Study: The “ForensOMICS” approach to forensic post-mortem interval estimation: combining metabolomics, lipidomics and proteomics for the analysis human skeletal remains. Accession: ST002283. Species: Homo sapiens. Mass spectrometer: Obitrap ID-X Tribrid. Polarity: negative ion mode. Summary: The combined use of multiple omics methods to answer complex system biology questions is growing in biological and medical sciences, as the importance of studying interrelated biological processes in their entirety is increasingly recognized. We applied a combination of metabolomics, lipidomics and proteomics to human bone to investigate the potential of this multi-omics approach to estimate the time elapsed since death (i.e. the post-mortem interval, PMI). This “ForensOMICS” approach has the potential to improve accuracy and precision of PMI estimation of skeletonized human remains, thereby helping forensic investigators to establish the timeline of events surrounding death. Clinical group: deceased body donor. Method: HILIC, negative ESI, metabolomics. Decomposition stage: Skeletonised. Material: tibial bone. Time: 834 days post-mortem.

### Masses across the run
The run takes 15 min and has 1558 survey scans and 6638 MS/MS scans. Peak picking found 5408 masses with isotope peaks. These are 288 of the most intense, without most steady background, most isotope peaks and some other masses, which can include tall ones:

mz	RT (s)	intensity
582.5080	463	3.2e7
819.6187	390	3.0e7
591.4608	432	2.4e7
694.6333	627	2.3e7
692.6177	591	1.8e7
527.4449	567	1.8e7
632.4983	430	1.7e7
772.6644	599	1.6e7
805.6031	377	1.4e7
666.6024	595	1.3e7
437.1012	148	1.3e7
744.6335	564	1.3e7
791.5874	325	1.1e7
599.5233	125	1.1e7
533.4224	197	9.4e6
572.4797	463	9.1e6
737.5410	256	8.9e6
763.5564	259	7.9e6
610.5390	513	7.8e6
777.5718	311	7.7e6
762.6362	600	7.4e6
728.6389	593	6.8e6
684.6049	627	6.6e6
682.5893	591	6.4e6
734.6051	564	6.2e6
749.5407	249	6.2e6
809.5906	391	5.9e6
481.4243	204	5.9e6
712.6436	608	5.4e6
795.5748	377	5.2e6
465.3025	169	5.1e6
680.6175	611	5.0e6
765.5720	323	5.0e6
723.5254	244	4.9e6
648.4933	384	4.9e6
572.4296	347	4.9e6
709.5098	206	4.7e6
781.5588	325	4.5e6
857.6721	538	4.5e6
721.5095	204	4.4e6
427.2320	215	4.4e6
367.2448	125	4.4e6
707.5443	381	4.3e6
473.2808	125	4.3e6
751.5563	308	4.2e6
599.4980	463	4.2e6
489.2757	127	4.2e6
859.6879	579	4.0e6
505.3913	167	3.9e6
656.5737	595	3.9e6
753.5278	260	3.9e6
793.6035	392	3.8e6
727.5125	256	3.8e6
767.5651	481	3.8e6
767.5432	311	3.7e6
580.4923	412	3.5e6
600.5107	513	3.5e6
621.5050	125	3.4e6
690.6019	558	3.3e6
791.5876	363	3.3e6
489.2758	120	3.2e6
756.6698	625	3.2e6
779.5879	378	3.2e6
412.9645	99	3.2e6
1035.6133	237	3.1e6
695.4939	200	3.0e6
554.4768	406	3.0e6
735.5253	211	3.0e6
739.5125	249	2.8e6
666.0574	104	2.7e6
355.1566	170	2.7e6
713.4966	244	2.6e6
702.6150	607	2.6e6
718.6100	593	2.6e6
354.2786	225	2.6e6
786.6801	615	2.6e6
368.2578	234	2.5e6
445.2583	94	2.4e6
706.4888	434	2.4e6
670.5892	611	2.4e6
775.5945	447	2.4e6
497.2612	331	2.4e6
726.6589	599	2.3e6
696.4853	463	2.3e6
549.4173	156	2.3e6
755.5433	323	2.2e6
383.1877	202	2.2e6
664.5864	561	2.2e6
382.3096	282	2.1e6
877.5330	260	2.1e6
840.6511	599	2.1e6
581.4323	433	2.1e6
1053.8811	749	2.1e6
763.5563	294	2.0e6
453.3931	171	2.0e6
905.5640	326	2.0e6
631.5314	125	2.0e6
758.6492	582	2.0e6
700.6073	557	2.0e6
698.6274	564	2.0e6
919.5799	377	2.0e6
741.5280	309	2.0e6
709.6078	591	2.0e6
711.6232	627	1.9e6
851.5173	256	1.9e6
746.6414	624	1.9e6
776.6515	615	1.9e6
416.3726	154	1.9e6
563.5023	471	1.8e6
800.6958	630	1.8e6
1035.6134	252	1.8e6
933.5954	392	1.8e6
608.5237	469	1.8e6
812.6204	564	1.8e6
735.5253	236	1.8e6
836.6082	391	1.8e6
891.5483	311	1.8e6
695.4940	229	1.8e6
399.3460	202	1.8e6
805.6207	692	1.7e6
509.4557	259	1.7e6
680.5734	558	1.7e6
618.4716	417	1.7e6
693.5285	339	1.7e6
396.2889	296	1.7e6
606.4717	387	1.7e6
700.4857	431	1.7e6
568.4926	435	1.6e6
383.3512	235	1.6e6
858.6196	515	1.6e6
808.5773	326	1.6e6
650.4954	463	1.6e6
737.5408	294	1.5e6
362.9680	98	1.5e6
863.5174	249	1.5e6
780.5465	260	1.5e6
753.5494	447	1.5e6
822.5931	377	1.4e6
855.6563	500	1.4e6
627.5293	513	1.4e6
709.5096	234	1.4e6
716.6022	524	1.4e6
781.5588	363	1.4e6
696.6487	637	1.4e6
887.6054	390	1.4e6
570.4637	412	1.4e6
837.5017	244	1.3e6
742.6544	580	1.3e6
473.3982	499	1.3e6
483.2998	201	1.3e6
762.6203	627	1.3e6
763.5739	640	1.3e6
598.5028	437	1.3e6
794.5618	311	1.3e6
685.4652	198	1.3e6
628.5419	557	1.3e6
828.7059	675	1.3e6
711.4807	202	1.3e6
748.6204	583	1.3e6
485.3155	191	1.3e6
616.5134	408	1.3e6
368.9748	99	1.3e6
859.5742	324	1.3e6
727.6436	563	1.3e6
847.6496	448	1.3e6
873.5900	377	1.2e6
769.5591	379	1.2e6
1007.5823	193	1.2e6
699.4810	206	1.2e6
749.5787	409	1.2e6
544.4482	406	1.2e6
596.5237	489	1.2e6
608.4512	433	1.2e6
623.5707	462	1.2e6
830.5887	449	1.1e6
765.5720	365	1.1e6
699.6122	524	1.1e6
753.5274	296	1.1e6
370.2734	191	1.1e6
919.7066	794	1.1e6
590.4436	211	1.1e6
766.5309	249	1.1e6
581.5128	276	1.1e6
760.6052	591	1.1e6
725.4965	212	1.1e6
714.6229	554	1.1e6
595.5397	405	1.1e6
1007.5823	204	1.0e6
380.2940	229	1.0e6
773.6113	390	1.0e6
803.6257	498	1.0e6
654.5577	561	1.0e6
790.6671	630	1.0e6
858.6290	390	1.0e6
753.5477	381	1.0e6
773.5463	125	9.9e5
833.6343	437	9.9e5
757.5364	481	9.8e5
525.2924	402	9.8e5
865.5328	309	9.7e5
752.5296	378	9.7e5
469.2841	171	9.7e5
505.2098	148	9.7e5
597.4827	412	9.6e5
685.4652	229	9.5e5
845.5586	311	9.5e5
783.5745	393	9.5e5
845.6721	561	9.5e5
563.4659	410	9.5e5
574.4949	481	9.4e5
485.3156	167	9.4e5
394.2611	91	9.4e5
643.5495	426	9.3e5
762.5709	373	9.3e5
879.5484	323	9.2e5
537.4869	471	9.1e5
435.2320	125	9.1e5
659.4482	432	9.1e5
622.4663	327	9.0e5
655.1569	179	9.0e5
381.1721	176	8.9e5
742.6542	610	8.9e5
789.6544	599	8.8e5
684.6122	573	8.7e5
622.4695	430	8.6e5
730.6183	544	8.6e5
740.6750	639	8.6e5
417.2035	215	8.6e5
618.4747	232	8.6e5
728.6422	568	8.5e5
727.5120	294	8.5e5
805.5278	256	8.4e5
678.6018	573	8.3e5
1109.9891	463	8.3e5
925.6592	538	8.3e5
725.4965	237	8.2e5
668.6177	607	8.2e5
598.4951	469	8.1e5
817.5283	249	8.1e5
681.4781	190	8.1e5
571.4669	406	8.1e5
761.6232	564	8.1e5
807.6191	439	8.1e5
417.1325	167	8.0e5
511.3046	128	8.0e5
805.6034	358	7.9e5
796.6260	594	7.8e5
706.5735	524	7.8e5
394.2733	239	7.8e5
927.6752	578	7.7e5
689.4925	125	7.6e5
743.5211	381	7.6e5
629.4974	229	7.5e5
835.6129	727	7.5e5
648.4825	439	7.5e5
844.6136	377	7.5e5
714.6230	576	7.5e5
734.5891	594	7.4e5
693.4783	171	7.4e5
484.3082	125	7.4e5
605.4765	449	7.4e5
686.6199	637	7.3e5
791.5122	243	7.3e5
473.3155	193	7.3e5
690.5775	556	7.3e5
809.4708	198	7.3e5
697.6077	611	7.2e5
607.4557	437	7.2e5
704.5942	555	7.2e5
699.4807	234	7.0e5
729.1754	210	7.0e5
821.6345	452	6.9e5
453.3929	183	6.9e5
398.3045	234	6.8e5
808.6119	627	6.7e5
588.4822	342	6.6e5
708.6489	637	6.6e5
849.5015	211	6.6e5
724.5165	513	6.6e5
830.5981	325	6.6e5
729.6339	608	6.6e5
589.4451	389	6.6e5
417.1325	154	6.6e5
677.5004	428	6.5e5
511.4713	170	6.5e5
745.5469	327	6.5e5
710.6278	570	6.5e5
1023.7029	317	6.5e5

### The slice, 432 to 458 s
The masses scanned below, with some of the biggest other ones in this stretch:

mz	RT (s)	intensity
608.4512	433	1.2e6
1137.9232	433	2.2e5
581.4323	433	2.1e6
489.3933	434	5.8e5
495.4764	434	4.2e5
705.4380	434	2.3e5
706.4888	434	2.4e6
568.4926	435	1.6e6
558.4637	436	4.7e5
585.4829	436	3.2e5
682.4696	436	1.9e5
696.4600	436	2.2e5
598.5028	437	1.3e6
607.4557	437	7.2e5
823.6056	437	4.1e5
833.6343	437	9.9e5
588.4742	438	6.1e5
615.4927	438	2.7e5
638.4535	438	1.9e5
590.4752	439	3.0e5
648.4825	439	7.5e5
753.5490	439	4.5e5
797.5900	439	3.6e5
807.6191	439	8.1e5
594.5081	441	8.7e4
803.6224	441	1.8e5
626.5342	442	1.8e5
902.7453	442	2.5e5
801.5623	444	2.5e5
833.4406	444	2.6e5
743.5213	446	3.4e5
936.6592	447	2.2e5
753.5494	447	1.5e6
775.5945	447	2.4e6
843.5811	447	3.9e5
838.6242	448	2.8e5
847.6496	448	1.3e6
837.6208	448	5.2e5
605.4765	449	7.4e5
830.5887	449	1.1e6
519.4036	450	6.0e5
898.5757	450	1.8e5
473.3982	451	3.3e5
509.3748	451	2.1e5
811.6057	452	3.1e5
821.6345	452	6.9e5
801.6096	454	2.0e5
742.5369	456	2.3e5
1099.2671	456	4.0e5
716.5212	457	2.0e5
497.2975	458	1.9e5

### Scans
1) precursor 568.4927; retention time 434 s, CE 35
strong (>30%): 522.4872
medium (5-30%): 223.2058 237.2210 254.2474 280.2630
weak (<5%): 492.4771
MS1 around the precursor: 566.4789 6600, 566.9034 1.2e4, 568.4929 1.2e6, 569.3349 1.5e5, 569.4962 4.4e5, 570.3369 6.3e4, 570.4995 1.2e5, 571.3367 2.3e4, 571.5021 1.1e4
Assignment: The ion is C34H66NO5-. Likely class: Sphingolipids.
Annotated peaks:
  223.2058 = C15H27O-
  237.2210 = C16H29O-
  254.2474 = C16H32NO-
  280.2630 = C18H34NO-
  492.4771 = C32H62NO2- loss of C2H4O3
  522.4872 = C33H64NO3- loss of CH2O2

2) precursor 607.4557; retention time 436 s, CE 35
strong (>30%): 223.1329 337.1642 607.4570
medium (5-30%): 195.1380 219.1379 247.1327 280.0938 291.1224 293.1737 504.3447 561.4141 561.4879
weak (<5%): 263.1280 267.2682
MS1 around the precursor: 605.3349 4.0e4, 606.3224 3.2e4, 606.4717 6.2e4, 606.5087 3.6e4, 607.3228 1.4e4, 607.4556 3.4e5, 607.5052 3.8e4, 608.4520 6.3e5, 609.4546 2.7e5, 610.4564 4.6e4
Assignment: The ion is C36H63O7-.
Annotated peaks:
  195.1380 = C12H19O2-
  219.1379 = C14H19O2-
  223.1329 = C13H19O3-
  247.1327 = C15H19O3-
  263.1280 = C15H19O4-
  267.2682 = C18H35O-
  291.1224 = C16H19O5-
  293.1737 = C17H25O4-
  337.1642 = C18H25O6-
  561.4141 = C34H57O6- loss of C2H6O
  607.4570 = C36H63O7- (precursor)

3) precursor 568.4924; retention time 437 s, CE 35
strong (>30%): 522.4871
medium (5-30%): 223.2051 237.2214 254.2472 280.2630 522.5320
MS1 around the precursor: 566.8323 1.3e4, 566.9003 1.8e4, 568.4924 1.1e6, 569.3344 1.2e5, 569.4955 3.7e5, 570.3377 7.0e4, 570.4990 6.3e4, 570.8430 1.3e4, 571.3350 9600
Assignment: The ion is C34H66NO5-. Likely class: Sphingolipids.
Annotated peaks:
  223.2051 = C15H27O-
  237.2214 = C16H29O-
  254.2472 = C16H32NO-
  280.2630 = C18H34NO-
  522.4871 = C33H64NO3- loss of CH2O2

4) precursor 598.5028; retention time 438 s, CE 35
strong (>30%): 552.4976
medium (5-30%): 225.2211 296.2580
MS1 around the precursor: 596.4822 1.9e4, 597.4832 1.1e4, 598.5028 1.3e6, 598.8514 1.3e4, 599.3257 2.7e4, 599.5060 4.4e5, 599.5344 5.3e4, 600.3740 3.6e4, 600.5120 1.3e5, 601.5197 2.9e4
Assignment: The ion is C35H68NO6-. Likely class: Sphingolipids.
Annotated peaks:
  225.2211 = C15H29O-
  296.2580 = C18H34NO2-
  552.4976 = C34H66NO4- loss of CH2O2

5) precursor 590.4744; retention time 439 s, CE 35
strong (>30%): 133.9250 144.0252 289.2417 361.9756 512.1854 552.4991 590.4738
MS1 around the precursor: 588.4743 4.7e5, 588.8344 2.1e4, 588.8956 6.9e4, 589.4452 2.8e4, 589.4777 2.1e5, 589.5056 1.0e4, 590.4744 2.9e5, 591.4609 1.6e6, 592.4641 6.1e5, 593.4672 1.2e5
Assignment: The ion is C34H65NNaO5-. This ion alone may not settle the call. Much of the strong signal is not assigned to this ion.

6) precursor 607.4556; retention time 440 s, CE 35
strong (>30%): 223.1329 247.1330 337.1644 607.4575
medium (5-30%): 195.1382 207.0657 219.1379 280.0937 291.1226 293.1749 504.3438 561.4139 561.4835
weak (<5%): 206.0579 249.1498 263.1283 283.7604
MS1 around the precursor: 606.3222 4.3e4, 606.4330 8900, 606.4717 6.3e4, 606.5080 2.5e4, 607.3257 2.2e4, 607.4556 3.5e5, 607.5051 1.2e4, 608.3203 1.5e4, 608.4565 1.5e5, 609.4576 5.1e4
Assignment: The ion is C36H63O7-.
Annotated peaks:
  195.1382 = C12H19O2-
  207.0657 = C11H11O4-
  219.1379 = C14H19O2-
  223.1329 = C13H19O3-
  247.1330 = C15H19O3-
  249.1498 = C15H21O3-
  263.1283 = C15H19O4-
  291.1226 = C16H19O5-
  293.1749 = C17H25O4-
  337.1644 = C18H25O6-
  561.4139 = C34H57O6- loss of C2H6O
  607.4575 = C36H63O7- (precursor)

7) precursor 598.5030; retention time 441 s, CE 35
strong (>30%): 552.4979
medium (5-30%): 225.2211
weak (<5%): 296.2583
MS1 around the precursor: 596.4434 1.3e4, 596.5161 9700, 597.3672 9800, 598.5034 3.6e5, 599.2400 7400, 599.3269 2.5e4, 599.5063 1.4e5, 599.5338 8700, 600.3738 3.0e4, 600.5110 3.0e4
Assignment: The ion is C35H68NO6-. Likely class: Sphingolipids.
Annotated peaks:
  225.2211 = C15H29O-
  296.2583 = C18H34NO2-
  552.4979 = C34H66NO4- loss of CH2O2

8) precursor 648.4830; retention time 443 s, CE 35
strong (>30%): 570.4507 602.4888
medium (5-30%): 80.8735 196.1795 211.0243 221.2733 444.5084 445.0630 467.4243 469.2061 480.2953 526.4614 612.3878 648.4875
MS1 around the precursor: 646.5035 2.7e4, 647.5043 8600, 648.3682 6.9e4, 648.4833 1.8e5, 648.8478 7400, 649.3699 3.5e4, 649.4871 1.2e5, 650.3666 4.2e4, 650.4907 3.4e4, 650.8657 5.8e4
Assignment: Ranked ion formulas (unconfirmed): C38H66NO7- 0.58. Under C38H66NO7-: assigned product ions: 570.4507 C36H60NO4-, 526.4614 C35H60NO2-, 480.2953 C26H42NO7-, 467.4243 C33H55O-, 211.0243 C9H7O6-.

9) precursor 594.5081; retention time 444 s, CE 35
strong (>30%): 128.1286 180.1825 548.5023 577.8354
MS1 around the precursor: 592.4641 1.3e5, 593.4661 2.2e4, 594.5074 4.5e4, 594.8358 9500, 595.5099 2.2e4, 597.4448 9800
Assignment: The ion is C36H68NO5-. Much of the strong signal is not assigned to this ion.

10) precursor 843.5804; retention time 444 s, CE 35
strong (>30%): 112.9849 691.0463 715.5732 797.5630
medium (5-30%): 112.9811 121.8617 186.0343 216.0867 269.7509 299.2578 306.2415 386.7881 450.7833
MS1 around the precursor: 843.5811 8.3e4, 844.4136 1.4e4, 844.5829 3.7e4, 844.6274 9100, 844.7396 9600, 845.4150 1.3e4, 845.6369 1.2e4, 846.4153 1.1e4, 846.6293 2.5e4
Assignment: The ion is C43H85N2NaO10P-. This ion alone may not settle the call.
Annotated peaks:
  112.9849 = C2H2NaO4-
  216.0867 = C9H14NO5-

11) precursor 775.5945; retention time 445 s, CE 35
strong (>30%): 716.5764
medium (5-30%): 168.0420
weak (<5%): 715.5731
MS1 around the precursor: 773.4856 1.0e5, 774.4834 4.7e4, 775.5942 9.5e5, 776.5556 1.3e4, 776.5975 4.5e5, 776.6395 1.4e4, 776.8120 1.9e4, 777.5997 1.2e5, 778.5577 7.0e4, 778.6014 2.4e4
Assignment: Best ion formula, uncertain: C42H84N2O8P-.
Annotated peaks:
  168.0420 = C4H11NO4P-
  715.5731 = C40H80N2O6P- loss of C2H4O2

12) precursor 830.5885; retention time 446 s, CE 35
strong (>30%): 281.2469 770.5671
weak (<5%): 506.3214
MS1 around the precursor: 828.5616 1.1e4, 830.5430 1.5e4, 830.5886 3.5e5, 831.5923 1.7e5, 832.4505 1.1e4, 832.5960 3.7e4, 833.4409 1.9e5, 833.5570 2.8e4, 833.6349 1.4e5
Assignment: The fragments point to phosphatidylcholine: PC 18:1_18:1, C44H84NO8P, [M+HCOO]-.
Annotated peaks:
  281.2469 = C18H33O2-
  506.3214 = C25H49NO7P-
  770.5671 = C43H81NO8P- loss of C2H4O2

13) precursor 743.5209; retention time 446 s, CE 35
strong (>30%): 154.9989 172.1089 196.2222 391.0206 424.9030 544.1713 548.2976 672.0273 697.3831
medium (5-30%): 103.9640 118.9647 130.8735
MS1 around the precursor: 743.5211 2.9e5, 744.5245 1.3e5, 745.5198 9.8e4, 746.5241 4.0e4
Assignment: Best ion formula, uncertain: C42H76ClO8-. This ion alone may not settle the call. Much of the strong signal is not assigned to this ion.

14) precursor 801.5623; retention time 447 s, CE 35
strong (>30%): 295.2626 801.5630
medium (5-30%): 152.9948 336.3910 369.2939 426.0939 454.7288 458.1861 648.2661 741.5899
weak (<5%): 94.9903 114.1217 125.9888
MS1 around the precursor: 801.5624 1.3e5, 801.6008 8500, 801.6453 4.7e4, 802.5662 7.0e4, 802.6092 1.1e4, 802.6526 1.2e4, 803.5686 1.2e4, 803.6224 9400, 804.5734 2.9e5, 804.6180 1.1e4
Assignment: Level 3: PG 19:1_19:1 | C44H83O10P | [M-H]-.
Annotated peaks:
  94.9903 = CH4O3P-
  152.9948 = C3H6O5P-
  295.2626 = C19H35O2-
  801.5630 = C44H82O10P- (precursor)

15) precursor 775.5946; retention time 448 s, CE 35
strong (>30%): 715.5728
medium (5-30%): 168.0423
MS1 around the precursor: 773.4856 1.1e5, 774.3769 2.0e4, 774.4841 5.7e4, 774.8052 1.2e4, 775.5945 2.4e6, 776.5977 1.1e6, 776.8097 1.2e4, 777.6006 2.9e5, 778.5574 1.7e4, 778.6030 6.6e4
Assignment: Lipid SM 36:1;O2 (C41H83N2O6P, [M+HCOO]-); chains and positions are not fixed.
Annotated peaks:
  168.0423 = C4H11NO4P-
  715.5728 = C40H80N2O6P- loss of C2H4O2

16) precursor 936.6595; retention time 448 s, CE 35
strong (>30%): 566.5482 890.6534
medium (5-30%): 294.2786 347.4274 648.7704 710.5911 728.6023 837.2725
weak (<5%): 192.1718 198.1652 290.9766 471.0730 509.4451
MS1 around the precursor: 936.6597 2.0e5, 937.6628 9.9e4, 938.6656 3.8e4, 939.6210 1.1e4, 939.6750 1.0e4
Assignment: Best ion formula, uncertain: C53H93NO10P-. The selected precursor is its M+2 isotope peak.

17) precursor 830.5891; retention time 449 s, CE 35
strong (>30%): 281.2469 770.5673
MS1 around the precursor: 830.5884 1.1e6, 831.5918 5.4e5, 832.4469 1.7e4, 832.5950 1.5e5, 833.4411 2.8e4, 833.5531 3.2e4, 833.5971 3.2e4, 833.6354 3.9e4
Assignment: Fragments are those of a phosphatidylcholine. Mass fits PC 18:1_18:1, C44H84NO8P, as [M+HCOO]-.
Annotated peaks:
  281.2469 = C18H33O2-
  770.5673 = C43H81NO8P- loss of C2H4O2

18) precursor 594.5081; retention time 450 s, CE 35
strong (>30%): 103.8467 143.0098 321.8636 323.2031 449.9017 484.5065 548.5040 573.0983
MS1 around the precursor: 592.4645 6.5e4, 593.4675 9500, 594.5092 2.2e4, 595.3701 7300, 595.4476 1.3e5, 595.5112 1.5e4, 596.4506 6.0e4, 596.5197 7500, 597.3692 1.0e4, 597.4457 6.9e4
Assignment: Best ion formula, uncertain: C36H68NO5-. Much of the strong signal is not assigned to this ion.

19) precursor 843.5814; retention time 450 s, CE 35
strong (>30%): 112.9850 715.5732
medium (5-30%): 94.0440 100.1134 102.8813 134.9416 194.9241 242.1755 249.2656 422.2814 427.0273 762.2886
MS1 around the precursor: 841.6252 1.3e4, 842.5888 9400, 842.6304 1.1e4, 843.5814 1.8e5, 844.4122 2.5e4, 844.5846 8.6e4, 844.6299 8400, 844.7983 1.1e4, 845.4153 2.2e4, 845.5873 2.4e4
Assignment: Appears at about the same time as scan 15, and together they fit one molecule, C41H83N2O6P, as [M+HCOO]- there and [M+HCOO+HCOONa]- here. The ion is then C43H85N2NaO10P-.
Annotated peaks:
  100.1134 = C6H14N-
  112.9850 = C2H2NaO4-
  242.1755 = C13H24NO3-

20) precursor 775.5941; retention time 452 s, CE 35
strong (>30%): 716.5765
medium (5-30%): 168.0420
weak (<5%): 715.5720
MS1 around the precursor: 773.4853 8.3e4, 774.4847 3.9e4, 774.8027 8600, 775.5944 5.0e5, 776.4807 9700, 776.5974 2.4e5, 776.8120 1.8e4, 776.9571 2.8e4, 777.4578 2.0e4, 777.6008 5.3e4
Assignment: Best ion formula, uncertain: C42H84N2O8P-.
Annotated peaks:
  168.0420 = C4H11NO4P-
  715.5720 = C40H80N2O6P- loss of C2H4O2

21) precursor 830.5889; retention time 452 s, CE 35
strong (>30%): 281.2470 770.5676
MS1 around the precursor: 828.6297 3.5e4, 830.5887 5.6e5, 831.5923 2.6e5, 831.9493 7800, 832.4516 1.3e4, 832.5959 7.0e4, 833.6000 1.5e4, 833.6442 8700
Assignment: The fragments point to phosphatidylcholine: PC 18:1_18:1, C44H84NO8P, [M+HCOO]-.
Annotated peaks:
  281.2470 = C18H33O2-
  770.5676 = C43H81NO8P- loss of C2H4O2

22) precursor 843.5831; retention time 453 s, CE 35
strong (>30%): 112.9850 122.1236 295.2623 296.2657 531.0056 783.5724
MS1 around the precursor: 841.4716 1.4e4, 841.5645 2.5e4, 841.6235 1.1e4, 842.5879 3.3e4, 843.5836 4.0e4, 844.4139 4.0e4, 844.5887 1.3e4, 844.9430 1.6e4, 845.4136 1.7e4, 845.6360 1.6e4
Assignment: Appears at about the same time as scan 15, and the two masses fit one molecule, C41H83N2O6P, as [M+HCOO]- there and [M+HCOO+HCOONa]- here. The ion is then C43H85N2NaO10P-.

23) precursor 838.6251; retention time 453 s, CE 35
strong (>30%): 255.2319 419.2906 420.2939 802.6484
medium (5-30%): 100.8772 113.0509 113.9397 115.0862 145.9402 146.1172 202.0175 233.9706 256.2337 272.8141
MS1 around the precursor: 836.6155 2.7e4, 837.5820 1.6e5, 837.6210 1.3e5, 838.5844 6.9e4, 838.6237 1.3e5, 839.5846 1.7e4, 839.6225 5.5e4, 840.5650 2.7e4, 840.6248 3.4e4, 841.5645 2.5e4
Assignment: Precursor loses HCl to 802.6484.

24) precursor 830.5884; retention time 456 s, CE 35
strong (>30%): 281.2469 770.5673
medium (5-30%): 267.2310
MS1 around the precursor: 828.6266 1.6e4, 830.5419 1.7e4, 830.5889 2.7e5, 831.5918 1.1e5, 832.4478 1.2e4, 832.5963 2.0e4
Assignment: phosphatidylcholine; PC 18:1_18:1; C44H84NO8P; [M+HCOO]-.
Annotated peaks:
  267.2310 = C17H31O2-
  281.2469 = C18H33O2-
  770.5673 = C43H81NO8P- loss of C2H4O2

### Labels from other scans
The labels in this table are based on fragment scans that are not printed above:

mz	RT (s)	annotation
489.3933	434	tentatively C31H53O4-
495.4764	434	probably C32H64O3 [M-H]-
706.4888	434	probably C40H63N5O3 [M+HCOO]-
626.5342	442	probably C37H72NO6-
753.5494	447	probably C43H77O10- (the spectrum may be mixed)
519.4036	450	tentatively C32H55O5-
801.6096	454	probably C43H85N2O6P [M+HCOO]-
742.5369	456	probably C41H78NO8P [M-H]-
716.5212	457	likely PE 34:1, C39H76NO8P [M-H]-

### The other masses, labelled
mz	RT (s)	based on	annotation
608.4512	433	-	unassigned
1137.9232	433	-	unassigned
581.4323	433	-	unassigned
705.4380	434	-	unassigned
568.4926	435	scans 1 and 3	C34H66NO5-, which with 558.4637 and 585.4829 fits [M+HCOO]- of C33H65NO3
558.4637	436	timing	probably [M+Cl]- of the molecule that gives 568.4926 (C33H65NO3)
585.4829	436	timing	probably [M+NO3]- of the molecule that gives 568.4926 (C33H65NO3)
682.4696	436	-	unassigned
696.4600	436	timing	probably [M+Cl]- of the molecule that gives 706.4888 (C40H63N5O3)
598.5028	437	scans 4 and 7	C35H68NO6-, which with 588.4742 and 615.4927 fits [M+HCOO]- of C34H67NO4
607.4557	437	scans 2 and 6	C36H63O7-
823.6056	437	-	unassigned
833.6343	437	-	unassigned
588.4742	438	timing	probably [M+Cl]- of the molecule that gives 598.5028 (C34H67NO4)
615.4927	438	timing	probably [M+NO3]- of the molecule that gives 598.5028 (C34H67NO4)
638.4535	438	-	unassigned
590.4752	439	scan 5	probably C34H65NNaO5- (the spectrum may be mixed)
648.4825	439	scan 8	unassigned
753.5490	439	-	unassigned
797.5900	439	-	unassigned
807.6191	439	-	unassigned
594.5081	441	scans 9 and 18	probably C36H68NO5- (the spectrum may be mixed)
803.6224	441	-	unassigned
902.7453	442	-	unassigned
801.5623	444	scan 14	PG 19:1_19:1 or its isomer BMP, C44H83O10P [M-H]-
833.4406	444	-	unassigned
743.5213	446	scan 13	tentatively C42H76ClO8- (the spectrum may be mixed)
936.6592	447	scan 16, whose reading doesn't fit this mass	unassigned
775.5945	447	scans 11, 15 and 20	SM 36:1;O2, C41H83N2O6P [M+HCOO]-
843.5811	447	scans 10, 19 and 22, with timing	probably [M+HCOO+HCOONa]- of the molecule that gives 775.5945 (SM 36:1;O2)
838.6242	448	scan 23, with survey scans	probably an isotope peak of 837.6208
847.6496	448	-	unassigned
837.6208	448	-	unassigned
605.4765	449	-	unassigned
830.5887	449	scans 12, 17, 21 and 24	PC 18:1_18:1, C44H84NO8P [M+HCOO]-
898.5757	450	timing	probably [M+HCOO+HCOONa]- of the molecule that gives 830.5887 (PC 18:1_18:1)
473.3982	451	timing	probably [M-H]- of the molecule that gives 519.4036 (tentatively C31H54O3)
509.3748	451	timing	probably [M+Cl]- of the molecule that gives 519.4036 (tentatively C31H54O3)
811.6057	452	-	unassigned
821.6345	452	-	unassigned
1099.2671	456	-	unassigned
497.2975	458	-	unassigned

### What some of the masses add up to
- At 434 s, 2 masses probably come from one molecule, C40H63N5O3: 706.4888 [M+HCOO]- and 696.4600 [M+Cl]-.
- At 435 s, 3 masses probably come from one molecule, C33H65NO3: 568.4926 [M+HCOO]-, 558.4637 [M+Cl]- and 585.4829 [M+NO3]-.
- At 437 s, 3 masses probably come from one molecule, C34H67NO4: 598.5028 [M+HCOO]-, 588.4742 [M+Cl]- and 615.4927 [M+NO3]-.
- At 447 s, 2 masses probably come from one molecule, SM 36:1;O2 (C41H83N2O6P): 775.5945 [M+HCOO]- and 843.5811 [M+HCOO+HCOONa]-.
- At 449 s, 2 masses probably come from one molecule, PC 18:1_18:1 (C44H84NO8P): 830.5887 [M+HCOO]- and 898.5757 [M+HCOO+HCOONa]-.
- At 450 s, 3 masses probably come from one molecule, C31H54O3: 519.4036 [M+HCOO]-, 473.3982 [M-H]- and 509.3748 [M+Cl]-.